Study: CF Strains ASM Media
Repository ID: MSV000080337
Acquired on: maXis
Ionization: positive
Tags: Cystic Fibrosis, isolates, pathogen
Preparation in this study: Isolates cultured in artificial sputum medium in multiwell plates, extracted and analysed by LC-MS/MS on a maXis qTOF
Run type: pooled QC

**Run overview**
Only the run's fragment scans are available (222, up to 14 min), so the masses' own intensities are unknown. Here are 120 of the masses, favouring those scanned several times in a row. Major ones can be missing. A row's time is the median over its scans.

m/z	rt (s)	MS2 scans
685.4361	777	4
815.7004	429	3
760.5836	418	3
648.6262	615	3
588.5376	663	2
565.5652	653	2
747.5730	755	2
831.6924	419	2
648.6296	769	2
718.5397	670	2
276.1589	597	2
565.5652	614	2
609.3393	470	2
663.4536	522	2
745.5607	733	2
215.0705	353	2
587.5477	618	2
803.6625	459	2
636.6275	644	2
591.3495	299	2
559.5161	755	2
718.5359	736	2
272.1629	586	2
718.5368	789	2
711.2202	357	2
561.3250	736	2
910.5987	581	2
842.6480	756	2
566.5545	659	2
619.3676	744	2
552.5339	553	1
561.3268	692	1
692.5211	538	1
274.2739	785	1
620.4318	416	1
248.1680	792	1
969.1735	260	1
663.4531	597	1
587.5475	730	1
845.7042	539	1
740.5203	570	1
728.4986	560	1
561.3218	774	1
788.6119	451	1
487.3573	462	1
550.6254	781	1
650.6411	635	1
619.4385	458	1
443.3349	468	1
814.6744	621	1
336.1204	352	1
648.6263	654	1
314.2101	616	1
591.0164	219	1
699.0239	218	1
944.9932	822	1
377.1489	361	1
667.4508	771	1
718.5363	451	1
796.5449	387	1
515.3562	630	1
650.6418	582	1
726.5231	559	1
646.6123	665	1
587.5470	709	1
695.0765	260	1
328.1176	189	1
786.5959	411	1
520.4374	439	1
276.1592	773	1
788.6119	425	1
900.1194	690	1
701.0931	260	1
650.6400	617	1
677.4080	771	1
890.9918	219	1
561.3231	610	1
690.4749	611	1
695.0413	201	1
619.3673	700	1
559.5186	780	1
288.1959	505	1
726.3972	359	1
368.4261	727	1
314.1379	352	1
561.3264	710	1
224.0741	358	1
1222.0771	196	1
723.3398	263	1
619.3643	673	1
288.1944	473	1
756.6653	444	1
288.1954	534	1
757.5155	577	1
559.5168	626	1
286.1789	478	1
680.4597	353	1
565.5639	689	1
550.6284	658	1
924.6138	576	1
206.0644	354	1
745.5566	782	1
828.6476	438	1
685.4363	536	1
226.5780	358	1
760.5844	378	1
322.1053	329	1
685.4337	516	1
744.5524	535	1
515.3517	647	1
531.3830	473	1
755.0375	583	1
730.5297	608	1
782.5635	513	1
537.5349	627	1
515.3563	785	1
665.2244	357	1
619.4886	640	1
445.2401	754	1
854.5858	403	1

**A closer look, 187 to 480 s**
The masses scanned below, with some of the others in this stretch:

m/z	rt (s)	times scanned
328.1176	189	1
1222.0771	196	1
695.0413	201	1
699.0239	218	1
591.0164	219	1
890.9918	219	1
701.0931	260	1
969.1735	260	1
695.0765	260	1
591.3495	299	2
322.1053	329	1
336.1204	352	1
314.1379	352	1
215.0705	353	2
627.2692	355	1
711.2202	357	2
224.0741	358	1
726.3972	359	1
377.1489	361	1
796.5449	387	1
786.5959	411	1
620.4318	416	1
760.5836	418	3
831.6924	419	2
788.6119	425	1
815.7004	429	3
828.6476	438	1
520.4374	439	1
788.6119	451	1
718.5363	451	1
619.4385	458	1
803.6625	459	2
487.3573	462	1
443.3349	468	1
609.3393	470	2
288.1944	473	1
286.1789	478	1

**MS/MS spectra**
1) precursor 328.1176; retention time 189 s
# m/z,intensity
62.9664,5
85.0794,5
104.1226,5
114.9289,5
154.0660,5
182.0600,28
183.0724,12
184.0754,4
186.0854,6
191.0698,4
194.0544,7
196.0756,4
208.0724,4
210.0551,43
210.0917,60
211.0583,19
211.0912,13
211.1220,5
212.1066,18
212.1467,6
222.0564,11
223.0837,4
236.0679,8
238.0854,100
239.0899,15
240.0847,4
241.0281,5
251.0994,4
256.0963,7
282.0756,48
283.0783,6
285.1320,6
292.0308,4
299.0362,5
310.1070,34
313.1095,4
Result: C18H18NO5+; most likely C18H17NO5 as [M+H]+. No structure assigned.
Peak formulas, by exact mass: 310.1070 = C18H16NO4+ (H2O lost) | 282.0756 = C16H12NO4+ (C2H6O lost) | 256.0963 = C15H14NO3+ (C3H4O2 lost) | 238.0854 = C15H12NO2+ (C3H6O3 lost) | 222.0564 = C14H8NO2+ | 212.1066 = C14H14NO+ | 210.0917 = C14H12NO+ | 210.0551 = C13H8NO2+ | 196.0756 = C13H10NO+ | 191.0698 = C11H11O3+ | 182.0600 = C12H8NO+ | 154.0660 = C11H8N+

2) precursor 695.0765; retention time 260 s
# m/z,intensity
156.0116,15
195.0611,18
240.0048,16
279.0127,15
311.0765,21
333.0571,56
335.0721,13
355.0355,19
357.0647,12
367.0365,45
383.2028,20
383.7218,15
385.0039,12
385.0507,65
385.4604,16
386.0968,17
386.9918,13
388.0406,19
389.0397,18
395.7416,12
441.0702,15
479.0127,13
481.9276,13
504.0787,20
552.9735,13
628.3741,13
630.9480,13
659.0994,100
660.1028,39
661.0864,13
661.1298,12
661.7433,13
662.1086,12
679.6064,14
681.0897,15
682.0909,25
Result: Precursor loses H2S to 661.0864, HCl to 659.0994. Formula: undetermined. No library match.

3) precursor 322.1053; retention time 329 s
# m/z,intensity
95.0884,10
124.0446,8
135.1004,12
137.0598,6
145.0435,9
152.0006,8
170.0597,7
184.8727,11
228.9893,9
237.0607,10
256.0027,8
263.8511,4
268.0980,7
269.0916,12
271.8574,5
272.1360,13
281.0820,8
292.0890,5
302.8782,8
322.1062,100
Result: The ion is C17H17NNaO4+. This ion alone may not settle the call.

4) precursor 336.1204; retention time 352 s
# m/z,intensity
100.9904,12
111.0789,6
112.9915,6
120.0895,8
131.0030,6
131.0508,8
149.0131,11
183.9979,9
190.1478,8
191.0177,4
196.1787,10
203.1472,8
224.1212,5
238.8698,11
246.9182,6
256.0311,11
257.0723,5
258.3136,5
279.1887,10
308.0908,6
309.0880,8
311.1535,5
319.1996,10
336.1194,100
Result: The ion is C18H19NNaO4+. This scan alone may not settle the call.

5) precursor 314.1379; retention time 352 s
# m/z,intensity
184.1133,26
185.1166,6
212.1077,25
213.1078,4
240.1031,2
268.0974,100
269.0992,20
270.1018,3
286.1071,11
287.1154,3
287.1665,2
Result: [M+H]+ of C18H19NO4, probably Coumarin 314, CCOC(=O)c1cc2cc3c4c(c2oc1=O)CCCN4CCC3. Class: Coumarins and derivatives.
Possible structures for C18H19NO4 [M+H]+ (probability): Coumarin 314, CCOC(=O)c1cc2cc3c4c(c2oc1=O)CCCN4CCC3, p=86% | not listed, p=14%
Peak formulas, by exact mass: 286.1071 = C16H16NO4+ (C2H4 lost) | 268.0974 = C16H14NO3+ (C2H6O lost) | 212.1077 = C14H14NO+ | 184.1133 = C13H14N+

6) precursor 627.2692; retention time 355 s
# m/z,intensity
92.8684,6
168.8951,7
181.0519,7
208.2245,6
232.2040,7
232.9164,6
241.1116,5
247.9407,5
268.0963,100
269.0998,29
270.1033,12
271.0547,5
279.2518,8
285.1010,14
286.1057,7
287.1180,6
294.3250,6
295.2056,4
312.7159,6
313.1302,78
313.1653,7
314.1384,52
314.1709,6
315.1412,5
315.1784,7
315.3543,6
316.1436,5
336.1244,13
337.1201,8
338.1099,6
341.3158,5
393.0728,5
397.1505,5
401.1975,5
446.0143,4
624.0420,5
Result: Appears at about the same time as scan 5, and the two masses fit one molecule, C18H19NO4, as [M+H]+ there and [2M+H]+ here. [2M+H]+ of C18H19NO4; best candidate, uncertain: Coumarin 314, CCOC(=O)c1cc2cc3c4c(c2oc1=O)CCCN4CCC3. This ion alone may not settle the call.
Peak formulas, by exact mass: 401.1975 = C23H29O6+ | 336.1244 = C20H18NO4+ | 314.1384 = C18H20NO4+ | 313.1653 = C16H25O6+ | 313.1302 = C15H21O7+ | 295.2056 = C21H27O+ | 287.1180 = C19H15N2O+ | 285.1010 = C19H13N2O+ | 268.0963 = C16H14NO3+

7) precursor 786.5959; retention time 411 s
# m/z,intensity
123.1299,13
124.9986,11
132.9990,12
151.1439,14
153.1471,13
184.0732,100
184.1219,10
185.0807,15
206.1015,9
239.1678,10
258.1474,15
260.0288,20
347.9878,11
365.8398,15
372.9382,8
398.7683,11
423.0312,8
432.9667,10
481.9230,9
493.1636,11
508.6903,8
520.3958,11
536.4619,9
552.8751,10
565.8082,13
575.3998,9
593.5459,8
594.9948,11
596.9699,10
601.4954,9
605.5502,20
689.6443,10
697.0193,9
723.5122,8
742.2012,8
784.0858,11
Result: Tentative composition C44H85NO8P+. Some main peaks are unassigned, so the spectrum may be mixed.

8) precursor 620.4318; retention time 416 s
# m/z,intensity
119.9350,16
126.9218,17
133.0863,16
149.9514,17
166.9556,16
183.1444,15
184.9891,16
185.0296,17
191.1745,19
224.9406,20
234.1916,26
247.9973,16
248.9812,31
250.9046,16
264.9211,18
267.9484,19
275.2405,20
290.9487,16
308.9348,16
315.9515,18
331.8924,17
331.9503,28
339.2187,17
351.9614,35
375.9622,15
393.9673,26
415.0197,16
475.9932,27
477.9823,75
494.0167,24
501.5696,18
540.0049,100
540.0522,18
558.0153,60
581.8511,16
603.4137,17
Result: Tentative composition C32H62NO10+. This scan alone may not settle the call. Some main peaks are unassigned, so the spectrum may be mixed.

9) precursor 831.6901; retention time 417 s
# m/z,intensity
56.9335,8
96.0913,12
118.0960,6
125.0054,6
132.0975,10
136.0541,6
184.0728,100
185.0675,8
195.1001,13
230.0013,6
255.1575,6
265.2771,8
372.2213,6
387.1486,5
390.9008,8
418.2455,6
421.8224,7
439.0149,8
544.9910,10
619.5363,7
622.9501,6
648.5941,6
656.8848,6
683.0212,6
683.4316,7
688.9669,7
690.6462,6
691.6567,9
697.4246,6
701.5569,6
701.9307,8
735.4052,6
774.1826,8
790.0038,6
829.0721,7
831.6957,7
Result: Likely the lipid SM 42:0;O4 (C47H97N2O8P, [M+H-H2O]+). This scan alone may not settle the call.
Peak formulas, by exact mass: 831.6957 = precursor | 701.5569 = C39H78N2O6P+ | 648.5941 = C41H78NO4+ | 255.1575 = C14H23O4+ | 195.1001 = C11H15O3+ | 185.0675 = C4H14N2O4P+ | 184.0728 = C5H15NO4P+

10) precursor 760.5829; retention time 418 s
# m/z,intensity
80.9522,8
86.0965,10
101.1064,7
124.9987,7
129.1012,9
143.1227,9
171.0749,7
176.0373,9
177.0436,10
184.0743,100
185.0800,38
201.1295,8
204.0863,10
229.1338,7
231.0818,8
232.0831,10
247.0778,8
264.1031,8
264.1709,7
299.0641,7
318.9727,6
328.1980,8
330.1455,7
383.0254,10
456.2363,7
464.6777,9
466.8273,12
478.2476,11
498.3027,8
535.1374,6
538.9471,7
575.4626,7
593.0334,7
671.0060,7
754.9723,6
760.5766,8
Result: Likely the lipid PC 34:1 (C42H82NO8P, [M+H]+).
Peak formulas, by exact mass: 760.5766 = precursor | 330.1455 = C15H25NO5P+ | 264.1709 = C12H27NO3P+ | 231.0818 = C17H11O+ | 204.0863 = C8H14NO5+ | 124.9987 = C2H6O4P+ | 86.0965 = C5H12N+

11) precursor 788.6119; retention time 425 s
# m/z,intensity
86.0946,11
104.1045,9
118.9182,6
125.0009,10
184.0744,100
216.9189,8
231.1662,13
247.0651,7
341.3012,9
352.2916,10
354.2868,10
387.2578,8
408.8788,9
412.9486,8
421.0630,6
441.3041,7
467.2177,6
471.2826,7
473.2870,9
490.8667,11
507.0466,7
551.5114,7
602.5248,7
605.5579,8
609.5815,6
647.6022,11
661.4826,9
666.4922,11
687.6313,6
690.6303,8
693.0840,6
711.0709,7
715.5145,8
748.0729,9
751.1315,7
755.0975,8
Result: Likely the lipid PC 36:1 (C44H86NO8P, [M+H]+).
Peak formulas, by exact mass: 661.4826 = C36H70O8P+ | 647.6022 = C42H79O4+ | 609.5815 = C39H77O4+ | 602.5248 = C35H73NO4P+ | 125.0009 = C2H6O4P+

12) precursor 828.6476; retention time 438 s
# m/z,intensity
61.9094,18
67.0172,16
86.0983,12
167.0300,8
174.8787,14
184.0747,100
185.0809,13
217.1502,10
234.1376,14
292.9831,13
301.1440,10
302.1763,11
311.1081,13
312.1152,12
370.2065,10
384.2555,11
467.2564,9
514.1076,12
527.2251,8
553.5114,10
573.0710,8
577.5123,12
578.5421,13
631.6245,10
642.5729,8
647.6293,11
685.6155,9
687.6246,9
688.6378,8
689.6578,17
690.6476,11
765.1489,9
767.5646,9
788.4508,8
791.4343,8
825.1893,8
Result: Tentative composition C47H91NO8P+.
Peak formulas, by exact mass: 688.6378 = C41H87NO4P+ | 685.6155 = C45H81O4+ | 384.2555 = C24H34NO3+ | 302.1763 = C18H24NO3+ | 301.1440 = C18H21O4+ | 67.0172 = C4H3O+

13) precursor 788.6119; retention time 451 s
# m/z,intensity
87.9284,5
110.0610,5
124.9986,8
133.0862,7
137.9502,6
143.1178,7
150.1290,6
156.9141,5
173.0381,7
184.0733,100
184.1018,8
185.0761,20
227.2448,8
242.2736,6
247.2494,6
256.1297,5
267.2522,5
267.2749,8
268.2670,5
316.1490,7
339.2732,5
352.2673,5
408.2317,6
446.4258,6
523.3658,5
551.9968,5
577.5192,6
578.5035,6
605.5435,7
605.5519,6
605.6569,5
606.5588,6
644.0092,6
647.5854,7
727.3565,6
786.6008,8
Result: Tentative composition C44H87NO8P+. Class: Glycerophospholipids.
Peak formulas, by exact mass: 605.6569 = C42H85O+ | 605.5519 = C39H73O4+ | 577.5192 = C37H69O4+ | 256.1297 = C9H23NO5P+ | 184.0733 = C5H15NO4P+ | 150.1290 = C10H16N+ | 124.9986 = C2H6O4P+ | 110.0610 = C6H8NO+

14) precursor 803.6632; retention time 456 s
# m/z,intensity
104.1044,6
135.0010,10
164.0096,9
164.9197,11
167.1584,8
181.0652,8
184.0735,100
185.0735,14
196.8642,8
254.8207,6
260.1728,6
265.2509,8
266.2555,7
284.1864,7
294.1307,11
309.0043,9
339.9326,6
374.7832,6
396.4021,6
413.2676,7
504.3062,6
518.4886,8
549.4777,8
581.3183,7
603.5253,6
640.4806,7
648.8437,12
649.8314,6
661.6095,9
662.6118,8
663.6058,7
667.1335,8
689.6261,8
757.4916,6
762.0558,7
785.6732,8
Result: Likely the lipid SM 40:1;O3 (C45H91N2O7P, [M+H]+).
Peak formulas, by exact mass: 662.6118 = C42H80NO4+ | 603.5253 = C34H72N2O4P+ | 549.4777 = C30H66N2O4P+ | 284.1864 = C15H26NO4+ | 265.2509 = C18H33O+ | 184.0735 = C5H15NO4P+ | 181.0652 = C13H9O+ | 164.0096 = C4H7NO4P+

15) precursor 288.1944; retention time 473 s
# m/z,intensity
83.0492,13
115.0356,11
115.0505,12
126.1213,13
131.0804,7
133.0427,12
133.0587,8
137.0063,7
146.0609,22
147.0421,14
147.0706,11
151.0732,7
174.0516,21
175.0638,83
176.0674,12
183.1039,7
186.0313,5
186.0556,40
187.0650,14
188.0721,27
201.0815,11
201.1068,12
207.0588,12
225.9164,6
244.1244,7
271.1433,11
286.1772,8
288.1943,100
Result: Tentative composition C18H26NO2+.

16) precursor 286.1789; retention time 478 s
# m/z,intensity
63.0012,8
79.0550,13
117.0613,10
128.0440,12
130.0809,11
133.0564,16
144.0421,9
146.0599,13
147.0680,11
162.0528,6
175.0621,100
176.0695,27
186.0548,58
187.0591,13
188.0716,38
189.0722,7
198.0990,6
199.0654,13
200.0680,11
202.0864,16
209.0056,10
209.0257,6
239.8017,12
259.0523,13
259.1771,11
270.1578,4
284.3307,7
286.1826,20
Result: Tentative composition C18H24NO2+.
Possible structures for C18H23NO2 [M+H]+ (probability): 1-hydroxy-2-(non-1-en-1-yl)quinolin-4-one, CCCCCCCC=Cc1cc(=O)c2ccccc2n1O, p=13% | 1-hydroxy-2-[(E)-non-2-enyl]quinolin-4-one, CCCCCCC=CCc1cc(=O)c2ccccc2n1O, p=4% | not listed, p=83%
Peak formulas, by exact mass: 286.1826 = precursor | 202.0864 = C12H12NO2+ (C6H12 lost) | 188.0716 = C11H10NO2+ (C7H14 lost) | 186.0548 = C11H8NO2+ | 176.0695 = C10H10NO2+ | 146.0599 = C9H8NO+ | 79.0550 = C6H7+

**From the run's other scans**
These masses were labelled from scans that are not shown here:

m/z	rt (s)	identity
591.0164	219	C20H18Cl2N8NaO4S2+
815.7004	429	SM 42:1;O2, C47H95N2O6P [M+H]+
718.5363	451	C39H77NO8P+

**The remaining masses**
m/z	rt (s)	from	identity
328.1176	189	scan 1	probably C18H17NO5 [M+H]+
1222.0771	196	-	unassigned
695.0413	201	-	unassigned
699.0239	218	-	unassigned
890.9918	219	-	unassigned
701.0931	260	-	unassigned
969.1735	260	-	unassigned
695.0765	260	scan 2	unassigned
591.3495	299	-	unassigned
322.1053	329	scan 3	probably C17H17NNaO4+
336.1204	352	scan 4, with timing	probably [M+Na]+ of the molecule that gives 314.1379 (likely Coumarin 314), usually a lab contaminant
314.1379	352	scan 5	likely Coumarin 314, C18H19NO4 [M+H]+, usually a lab contaminant
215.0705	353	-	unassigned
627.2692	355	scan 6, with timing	probably [2M+H]+ of the molecule that gives 314.1379 (likely Coumarin 314), usually a lab contaminant
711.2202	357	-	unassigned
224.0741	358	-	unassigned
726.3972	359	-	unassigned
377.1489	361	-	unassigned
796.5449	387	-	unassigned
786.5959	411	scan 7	tentatively C44H85NO8P+ (the spectrum may be mixed)
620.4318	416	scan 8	tentatively C32H62NO10+ (the spectrum may be mixed)
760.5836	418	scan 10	likely PC 34:1, C42H82NO8P [M+H]+
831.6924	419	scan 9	likely SM 42:0;O4, C47H97N2O8P [M+H-H2O]+
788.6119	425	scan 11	likely PC 36:1, C44H86NO8P [M+H]+
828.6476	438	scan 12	tentatively C47H91NO8P+
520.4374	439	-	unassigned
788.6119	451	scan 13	tentatively C44H87NO8P+
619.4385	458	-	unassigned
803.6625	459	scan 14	likely SM 40:1;O3, C45H91N2O7P [M+H]+
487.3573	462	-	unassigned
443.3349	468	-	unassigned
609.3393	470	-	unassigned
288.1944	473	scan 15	tentatively C18H26NO2+
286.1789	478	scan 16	tentatively C18H24NO2+

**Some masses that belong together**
- At 352 s, 3 masses probably come from one molecule, likely Coumarin 314 (C18H19NO4), usually a lab contaminant: 314.1379 [M+H]+, 336.1204 [M+Na]+ and 627.2692 [2M+H]+.